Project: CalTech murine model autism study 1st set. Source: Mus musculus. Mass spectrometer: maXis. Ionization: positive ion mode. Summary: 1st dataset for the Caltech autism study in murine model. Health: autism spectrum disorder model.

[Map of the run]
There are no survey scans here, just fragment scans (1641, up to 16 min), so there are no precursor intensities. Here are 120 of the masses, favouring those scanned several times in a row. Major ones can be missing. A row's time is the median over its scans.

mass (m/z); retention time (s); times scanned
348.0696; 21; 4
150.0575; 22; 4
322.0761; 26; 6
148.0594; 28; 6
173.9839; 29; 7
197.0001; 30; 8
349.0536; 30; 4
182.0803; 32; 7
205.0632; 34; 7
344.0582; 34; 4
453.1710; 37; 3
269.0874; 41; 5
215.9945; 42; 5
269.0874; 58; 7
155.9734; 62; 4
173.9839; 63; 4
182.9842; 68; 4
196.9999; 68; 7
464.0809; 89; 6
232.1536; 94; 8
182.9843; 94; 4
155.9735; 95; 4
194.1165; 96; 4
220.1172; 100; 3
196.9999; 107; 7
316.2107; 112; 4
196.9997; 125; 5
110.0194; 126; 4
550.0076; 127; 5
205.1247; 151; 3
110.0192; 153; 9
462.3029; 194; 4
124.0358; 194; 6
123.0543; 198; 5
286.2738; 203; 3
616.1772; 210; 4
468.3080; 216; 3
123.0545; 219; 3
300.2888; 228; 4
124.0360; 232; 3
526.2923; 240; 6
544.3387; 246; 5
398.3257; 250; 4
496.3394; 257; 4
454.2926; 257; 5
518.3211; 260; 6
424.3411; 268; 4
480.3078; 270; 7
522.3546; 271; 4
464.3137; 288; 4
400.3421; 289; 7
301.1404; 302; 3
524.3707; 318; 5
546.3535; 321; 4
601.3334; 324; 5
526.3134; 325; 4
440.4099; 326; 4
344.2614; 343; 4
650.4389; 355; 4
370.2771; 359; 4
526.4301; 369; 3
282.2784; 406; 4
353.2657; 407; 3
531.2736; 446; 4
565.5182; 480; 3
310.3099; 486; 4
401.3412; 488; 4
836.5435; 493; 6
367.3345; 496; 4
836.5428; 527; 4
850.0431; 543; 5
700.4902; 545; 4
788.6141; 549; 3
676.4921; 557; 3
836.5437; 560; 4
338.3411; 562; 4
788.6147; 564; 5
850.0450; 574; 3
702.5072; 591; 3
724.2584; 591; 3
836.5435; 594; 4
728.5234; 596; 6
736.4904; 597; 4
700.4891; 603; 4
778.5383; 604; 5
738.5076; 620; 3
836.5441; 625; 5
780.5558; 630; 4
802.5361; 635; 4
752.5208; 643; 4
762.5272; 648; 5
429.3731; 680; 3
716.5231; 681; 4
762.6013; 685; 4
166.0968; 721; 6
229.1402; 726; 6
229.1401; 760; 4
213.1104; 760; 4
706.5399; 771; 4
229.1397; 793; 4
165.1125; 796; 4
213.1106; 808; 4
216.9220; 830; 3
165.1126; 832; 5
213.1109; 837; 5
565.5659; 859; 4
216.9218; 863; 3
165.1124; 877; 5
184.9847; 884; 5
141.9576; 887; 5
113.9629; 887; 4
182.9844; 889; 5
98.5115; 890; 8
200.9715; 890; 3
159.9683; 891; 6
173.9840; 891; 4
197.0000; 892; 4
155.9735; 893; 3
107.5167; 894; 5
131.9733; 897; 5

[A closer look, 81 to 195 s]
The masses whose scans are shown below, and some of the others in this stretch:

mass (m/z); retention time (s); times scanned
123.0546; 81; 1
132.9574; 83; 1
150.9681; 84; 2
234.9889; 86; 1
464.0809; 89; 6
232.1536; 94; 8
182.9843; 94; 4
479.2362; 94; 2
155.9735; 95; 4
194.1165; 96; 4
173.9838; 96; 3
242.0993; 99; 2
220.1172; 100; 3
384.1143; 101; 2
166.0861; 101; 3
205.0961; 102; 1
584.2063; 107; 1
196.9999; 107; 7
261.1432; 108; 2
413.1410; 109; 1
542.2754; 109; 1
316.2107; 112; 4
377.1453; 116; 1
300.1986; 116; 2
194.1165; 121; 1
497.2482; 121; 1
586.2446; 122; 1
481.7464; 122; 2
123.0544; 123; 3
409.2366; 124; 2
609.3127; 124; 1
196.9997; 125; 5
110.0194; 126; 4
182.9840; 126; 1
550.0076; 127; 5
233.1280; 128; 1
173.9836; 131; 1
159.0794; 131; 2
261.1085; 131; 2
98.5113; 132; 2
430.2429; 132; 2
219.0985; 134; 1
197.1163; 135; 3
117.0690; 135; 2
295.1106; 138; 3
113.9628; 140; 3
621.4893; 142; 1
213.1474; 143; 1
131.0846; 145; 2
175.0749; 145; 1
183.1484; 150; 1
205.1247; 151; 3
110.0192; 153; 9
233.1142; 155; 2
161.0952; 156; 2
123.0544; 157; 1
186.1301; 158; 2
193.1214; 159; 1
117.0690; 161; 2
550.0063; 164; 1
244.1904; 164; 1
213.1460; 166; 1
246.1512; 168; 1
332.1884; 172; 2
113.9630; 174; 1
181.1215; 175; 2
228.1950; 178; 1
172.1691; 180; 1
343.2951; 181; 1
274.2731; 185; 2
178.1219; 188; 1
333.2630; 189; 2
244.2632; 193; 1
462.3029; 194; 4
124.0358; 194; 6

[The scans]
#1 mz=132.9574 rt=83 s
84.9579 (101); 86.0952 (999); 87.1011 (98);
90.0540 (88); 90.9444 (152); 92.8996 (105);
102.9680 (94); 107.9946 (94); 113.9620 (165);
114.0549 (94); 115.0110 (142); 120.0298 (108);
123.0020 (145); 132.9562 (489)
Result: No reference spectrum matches. No confident formula.

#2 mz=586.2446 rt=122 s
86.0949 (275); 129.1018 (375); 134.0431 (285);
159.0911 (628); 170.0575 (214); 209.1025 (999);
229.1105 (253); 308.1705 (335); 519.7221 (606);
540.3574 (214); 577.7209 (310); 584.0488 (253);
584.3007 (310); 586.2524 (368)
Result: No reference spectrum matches. No confident formula. Fragments with one fitting formula: 86.0949 C5H12N+. Commonly read as 86.0949 (leucine or isoleucine immonium), though other structures fit.

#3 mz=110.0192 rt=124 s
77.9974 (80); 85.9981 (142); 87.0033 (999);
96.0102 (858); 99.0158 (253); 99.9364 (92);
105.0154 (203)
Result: Likely inorganic or metal-containing ion.

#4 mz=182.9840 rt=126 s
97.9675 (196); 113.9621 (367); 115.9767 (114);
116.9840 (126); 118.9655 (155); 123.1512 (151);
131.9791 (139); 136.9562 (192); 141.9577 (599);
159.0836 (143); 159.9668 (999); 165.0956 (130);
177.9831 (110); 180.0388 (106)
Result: Likely inorganic or metal-containing ion. A better scan would help confirm this.

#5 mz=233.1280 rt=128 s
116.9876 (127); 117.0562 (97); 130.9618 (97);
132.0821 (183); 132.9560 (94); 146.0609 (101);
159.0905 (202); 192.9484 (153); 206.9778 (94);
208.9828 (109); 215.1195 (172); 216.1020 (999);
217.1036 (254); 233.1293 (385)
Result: C13H17N2O2+; most likely C13H16N2O2 as [M+H]+. No structure assigned.

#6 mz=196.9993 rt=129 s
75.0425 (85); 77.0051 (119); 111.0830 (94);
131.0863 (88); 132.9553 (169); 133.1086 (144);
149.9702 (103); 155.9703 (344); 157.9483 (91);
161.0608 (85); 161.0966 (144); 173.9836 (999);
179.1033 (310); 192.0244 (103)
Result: Likely inorganic or metal-containing ion. A better scan would help confirm this.

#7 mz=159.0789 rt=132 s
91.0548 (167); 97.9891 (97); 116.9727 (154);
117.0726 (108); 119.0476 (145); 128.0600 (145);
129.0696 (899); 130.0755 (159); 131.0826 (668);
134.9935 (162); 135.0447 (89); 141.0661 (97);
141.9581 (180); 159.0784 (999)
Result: Best ion formula, uncertain: C11H11O+. A better scan would help confirm this.

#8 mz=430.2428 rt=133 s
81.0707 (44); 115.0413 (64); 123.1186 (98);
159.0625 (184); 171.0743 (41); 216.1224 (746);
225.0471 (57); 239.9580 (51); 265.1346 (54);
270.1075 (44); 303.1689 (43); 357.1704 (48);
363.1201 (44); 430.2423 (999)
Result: Best ion formula, uncertain: C21H36NO8+. A better scan would help confirm this.

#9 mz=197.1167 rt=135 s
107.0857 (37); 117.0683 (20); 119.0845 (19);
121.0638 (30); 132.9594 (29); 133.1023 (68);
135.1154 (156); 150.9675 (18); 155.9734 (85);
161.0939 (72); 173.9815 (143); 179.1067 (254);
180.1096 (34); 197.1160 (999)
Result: Fragment formulas: 179.1067 C11H15O2+, 161.0939 C11H13O+, 135.1154 C10H15+, 121.0638 C8H9O+, 117.0683 C9H9+, 107.0857 C8H11+. [M+H]+ of C11H16O3, probably Loliolide, CC1(C)CC(O)CC2(C)OC(=O)C=C12.
Candidates for C11H16O3 [M+H]+, with the chance of each: Loliolide, CC1(C)CC(O)CC2(C)OC(=O)C=C12: 83%; something else: 17%

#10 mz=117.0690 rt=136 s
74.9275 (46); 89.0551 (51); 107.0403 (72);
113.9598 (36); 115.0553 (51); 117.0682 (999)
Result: Ion formula C9H9+; adduct and structure open. A better scan would help confirm this.

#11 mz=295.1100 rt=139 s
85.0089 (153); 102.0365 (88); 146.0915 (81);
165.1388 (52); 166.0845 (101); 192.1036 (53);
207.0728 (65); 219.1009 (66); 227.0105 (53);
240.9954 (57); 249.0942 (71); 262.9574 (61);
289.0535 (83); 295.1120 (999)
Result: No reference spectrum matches. Tentative formulas, best first: C14H19N2O3S+, score 0.27.

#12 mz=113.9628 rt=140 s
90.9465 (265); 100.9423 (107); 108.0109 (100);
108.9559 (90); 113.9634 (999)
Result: Likely inorganic or metal-containing ion.

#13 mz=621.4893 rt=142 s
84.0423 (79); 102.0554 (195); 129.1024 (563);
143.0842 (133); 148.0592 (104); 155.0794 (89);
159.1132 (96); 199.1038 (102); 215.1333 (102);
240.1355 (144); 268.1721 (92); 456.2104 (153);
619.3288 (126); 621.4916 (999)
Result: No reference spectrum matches. No confident formula. Fragments with one fitting formula: 143.0842 C11H11+, 129.1024 C6H13N2O+, 102.0554 C4H8NO2+.

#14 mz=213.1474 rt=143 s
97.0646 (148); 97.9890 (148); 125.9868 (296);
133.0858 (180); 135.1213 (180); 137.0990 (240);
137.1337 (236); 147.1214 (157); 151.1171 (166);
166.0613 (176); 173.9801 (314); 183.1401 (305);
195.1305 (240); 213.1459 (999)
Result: Ion formula C12H21O3+; adduct and structure open. A better scan would help confirm this. Much of the strong signal is not assigned to this ion.

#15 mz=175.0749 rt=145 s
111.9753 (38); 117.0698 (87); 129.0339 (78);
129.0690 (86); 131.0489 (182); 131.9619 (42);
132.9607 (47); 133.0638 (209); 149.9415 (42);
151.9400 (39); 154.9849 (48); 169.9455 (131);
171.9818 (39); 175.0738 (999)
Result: Fragments: 133.0638 C9H9O+, 131.0489 C9H7O+. C11H11O2+; most likely C11H10O2 as [M+H]+. No structure assigned.

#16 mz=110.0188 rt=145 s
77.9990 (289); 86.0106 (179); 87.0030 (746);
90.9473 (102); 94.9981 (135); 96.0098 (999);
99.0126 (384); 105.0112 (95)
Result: Likely inorganic or metal-containing ion.

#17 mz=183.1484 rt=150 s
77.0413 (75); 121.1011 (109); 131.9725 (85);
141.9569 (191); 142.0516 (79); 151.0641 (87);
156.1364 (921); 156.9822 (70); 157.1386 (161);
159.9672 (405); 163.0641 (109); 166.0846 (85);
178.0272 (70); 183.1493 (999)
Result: C10H19N2O+; most likely C10H18N2O as [M+H]+. No structure assigned. A better scan would help confirm this.

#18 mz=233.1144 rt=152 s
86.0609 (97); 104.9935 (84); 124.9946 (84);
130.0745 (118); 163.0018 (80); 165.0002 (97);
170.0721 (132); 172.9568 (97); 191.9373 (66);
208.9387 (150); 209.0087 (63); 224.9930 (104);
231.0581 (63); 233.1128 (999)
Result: Ion formula C12H18NaO3+; adduct and structure open. This ion alone may not settle the call.

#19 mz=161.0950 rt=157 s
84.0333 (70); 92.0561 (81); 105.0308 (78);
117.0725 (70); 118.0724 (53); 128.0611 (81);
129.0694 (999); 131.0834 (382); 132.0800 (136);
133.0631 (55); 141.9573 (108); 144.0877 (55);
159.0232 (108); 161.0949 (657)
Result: C11H13O+; most likely C11H12O as [M+H]+. No structure assigned. A better scan would help confirm this.
Candidates for C11H12O [M+H]+, with the chance of each: 1-methoxy-6-methyl-1H-indene, COC1C=Cc2ccc(C)cc21: 13%; 2-(2,3-dihydro-1H-inden-4-yl)oxirane, c1cc2c(c(C3CO3)c1)CCC2: 3%; something else: 84%

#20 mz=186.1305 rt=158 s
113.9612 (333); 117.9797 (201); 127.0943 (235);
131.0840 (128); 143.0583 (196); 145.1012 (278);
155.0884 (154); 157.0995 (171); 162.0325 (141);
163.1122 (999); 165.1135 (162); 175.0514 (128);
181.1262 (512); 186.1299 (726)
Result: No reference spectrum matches. No confident formula. Precursor loses CH5N to 155.0884.

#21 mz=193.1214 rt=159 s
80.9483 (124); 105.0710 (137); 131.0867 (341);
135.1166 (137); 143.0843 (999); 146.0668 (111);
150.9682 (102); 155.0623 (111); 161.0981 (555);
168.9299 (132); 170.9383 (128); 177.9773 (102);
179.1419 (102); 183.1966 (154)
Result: Assigned ions: 143.0843 C11H11+, 135.1166 C10H15+. Ion formula C12H17O2+; adduct and structure open.

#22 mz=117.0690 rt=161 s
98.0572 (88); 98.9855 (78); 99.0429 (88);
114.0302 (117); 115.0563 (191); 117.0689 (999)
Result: Ion formula C9H9+; adduct and structure open. A better scan would help confirm this.

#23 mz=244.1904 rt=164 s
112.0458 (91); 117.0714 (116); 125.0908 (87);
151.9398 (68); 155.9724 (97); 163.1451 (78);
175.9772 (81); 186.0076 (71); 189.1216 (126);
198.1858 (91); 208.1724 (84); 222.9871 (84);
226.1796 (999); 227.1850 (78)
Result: C13H26NO3+; most likely C13H25NO3 as [M+H]+. No structure assigned.
Candidates for C13H25NO3 [M+H]+, with the chance of each: N-Undecanoylglycine, CCCCCCCCCCC(=O)NCC(=O)O: 11%; something else: 89%

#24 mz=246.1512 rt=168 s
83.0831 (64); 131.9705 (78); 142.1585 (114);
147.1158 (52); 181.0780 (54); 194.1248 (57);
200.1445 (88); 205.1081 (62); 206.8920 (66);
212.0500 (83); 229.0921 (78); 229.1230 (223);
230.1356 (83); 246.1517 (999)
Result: Ion formula C12H24NO2S+; adduct and structure open. A better scan would help confirm this.

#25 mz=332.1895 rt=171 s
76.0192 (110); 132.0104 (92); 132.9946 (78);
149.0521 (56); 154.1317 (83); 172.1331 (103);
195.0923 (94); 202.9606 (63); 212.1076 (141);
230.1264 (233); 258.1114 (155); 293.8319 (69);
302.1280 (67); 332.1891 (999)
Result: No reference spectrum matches. No confident formula. Fragments with one fitting formula: 172.1331 C9H18NO2+.

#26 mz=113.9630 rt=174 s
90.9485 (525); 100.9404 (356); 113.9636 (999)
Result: Likely iron adduct ion: FeC2H4NO+. A better scan would help confirm this.

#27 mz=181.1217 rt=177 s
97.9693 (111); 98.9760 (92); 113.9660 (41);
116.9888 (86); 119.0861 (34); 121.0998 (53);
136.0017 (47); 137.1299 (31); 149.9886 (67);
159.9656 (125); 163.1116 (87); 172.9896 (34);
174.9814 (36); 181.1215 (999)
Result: Fragments: 163.1116 C11H15O+, 121.0998 C9H13+. C11H17O2+; most likely C11H16O2 as [M+H]+. No structure assigned.

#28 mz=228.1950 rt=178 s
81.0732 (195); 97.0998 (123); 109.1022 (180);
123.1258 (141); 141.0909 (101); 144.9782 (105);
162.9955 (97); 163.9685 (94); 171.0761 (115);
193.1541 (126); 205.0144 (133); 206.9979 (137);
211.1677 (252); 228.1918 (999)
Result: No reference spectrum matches. No confident formula. Precursor loses NH3 to 211.1677. Fragments with one fitting formula: 141.0909 C8H13O2+, 97.0998 C7H13+.

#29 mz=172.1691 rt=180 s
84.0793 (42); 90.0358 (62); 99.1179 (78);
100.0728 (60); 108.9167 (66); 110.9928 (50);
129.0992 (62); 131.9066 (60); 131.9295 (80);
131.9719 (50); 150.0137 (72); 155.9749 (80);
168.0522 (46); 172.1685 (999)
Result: C10H22NO+; most likely C10H21NO as [M+H]+. No structure assigned.

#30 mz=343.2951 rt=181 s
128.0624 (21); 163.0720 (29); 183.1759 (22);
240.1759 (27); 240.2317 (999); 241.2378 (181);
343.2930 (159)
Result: Ion formula C19H39N2O3+; adduct and structure open. A better scan would help confirm this.

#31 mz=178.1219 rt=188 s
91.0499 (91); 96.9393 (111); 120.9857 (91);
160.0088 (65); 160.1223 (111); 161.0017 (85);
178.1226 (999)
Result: Best ion formula, uncertain: C11H16NO+.

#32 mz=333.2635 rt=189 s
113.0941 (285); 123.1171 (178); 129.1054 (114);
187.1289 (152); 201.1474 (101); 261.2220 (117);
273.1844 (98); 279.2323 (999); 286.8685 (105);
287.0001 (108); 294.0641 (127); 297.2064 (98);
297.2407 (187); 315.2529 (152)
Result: Fragment formulas: 315.2529 C18H35O4+, 297.2407 C18H33O3+, 201.1474 C11H21O3+, 123.1171 C9H15+, 113.0941 C7H13O+. Ion formula C18H37O5+; adduct and structure open.

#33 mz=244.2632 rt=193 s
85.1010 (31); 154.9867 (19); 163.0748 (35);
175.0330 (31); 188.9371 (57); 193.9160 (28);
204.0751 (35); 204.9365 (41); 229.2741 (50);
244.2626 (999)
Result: Best ion formula, uncertain: C15H34NO+.

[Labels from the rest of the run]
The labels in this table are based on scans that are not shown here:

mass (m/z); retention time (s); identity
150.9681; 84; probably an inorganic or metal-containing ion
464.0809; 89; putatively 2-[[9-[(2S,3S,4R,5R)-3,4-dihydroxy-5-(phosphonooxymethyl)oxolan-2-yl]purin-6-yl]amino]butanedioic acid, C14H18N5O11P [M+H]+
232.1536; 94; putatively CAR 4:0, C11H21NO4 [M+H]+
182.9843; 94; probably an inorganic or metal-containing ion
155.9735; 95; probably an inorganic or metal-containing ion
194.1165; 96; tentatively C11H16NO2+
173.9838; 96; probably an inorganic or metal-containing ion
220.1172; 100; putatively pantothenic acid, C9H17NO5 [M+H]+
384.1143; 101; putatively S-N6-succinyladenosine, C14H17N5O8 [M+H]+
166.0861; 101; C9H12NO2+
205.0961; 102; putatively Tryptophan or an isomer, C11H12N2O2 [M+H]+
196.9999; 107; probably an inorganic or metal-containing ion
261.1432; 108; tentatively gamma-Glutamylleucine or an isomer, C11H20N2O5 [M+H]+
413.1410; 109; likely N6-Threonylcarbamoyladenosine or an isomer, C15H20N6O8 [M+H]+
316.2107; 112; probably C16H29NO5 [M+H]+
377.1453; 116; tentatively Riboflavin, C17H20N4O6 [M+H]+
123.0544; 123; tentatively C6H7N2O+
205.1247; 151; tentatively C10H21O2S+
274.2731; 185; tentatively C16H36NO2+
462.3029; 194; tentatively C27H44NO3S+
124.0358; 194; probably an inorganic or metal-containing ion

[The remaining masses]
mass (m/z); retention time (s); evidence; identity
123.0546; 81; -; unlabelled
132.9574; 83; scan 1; unlabelled
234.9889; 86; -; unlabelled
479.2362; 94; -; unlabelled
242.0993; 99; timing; probably [M+Na]+ of the molecule that gives 220.1172 (putatively pantothenic acid)
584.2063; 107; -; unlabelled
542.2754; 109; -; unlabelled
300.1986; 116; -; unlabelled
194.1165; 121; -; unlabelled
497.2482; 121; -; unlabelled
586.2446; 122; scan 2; unlabelled
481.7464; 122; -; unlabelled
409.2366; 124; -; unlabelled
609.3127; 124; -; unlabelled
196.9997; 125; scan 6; probably an inorganic or metal-containing ion
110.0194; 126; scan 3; probably an inorganic or metal-containing ion
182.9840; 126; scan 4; probably an inorganic or metal-containing ion
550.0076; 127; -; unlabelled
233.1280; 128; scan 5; probably C13H16N2O2 [M+H]+
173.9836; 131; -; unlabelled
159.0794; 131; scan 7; tentatively C11H11O+
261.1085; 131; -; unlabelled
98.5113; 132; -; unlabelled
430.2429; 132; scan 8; tentatively C21H36NO8+
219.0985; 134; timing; probably [M+Na]+ of the molecule that gives 197.1163 (likely Loliolide)
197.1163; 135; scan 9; likely Loliolide, C11H16O3 [M+H]+
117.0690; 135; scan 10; probably C9H9+
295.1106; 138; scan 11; unlabelled
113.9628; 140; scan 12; probably an inorganic or metal-containing ion
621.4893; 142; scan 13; unlabelled
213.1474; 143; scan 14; probably C12H21O3+ (the spectrum may be mixed)
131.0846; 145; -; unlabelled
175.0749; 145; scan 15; probably C11H10O2 [M+H]+
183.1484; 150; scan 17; probably C10H18N2O [M+H]+
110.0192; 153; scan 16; probably an inorganic or metal-containing ion
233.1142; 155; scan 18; probably C12H18NaO3+
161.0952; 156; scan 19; probably C11H12O [M+H]+
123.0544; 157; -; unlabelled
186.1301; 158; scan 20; unlabelled
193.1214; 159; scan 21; probably C12H17O2+
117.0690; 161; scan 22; probably C9H9+
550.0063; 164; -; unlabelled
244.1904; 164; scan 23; probably C13H25NO3 [M+H]+
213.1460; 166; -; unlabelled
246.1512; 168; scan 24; probably C12H24NO2S+
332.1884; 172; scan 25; unlabelled
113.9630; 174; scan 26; probably an iron adduct ion
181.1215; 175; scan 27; probably C11H16O2 [M+H]+
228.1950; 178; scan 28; unlabelled
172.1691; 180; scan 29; probably C10H21NO [M+H]+
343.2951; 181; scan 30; probably C19H39N2O3+
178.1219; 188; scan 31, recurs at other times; tentatively C11H16NO+ (perhaps background, or a peak's tail)
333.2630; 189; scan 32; probably C18H37O5+
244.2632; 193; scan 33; tentatively C15H34NO+

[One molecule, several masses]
- At 100 s, 2 masses probably come from one molecule, putatively pantothenic acid (C9H17NO5): 220.1172 [M+H]+ and 242.0993 [M+Na]+.
- At 135 s, 2 masses probably come from one molecule, likely Loliolide (C11H16O3): 197.1163 [M+H]+ and 219.0985 [M+Na]+.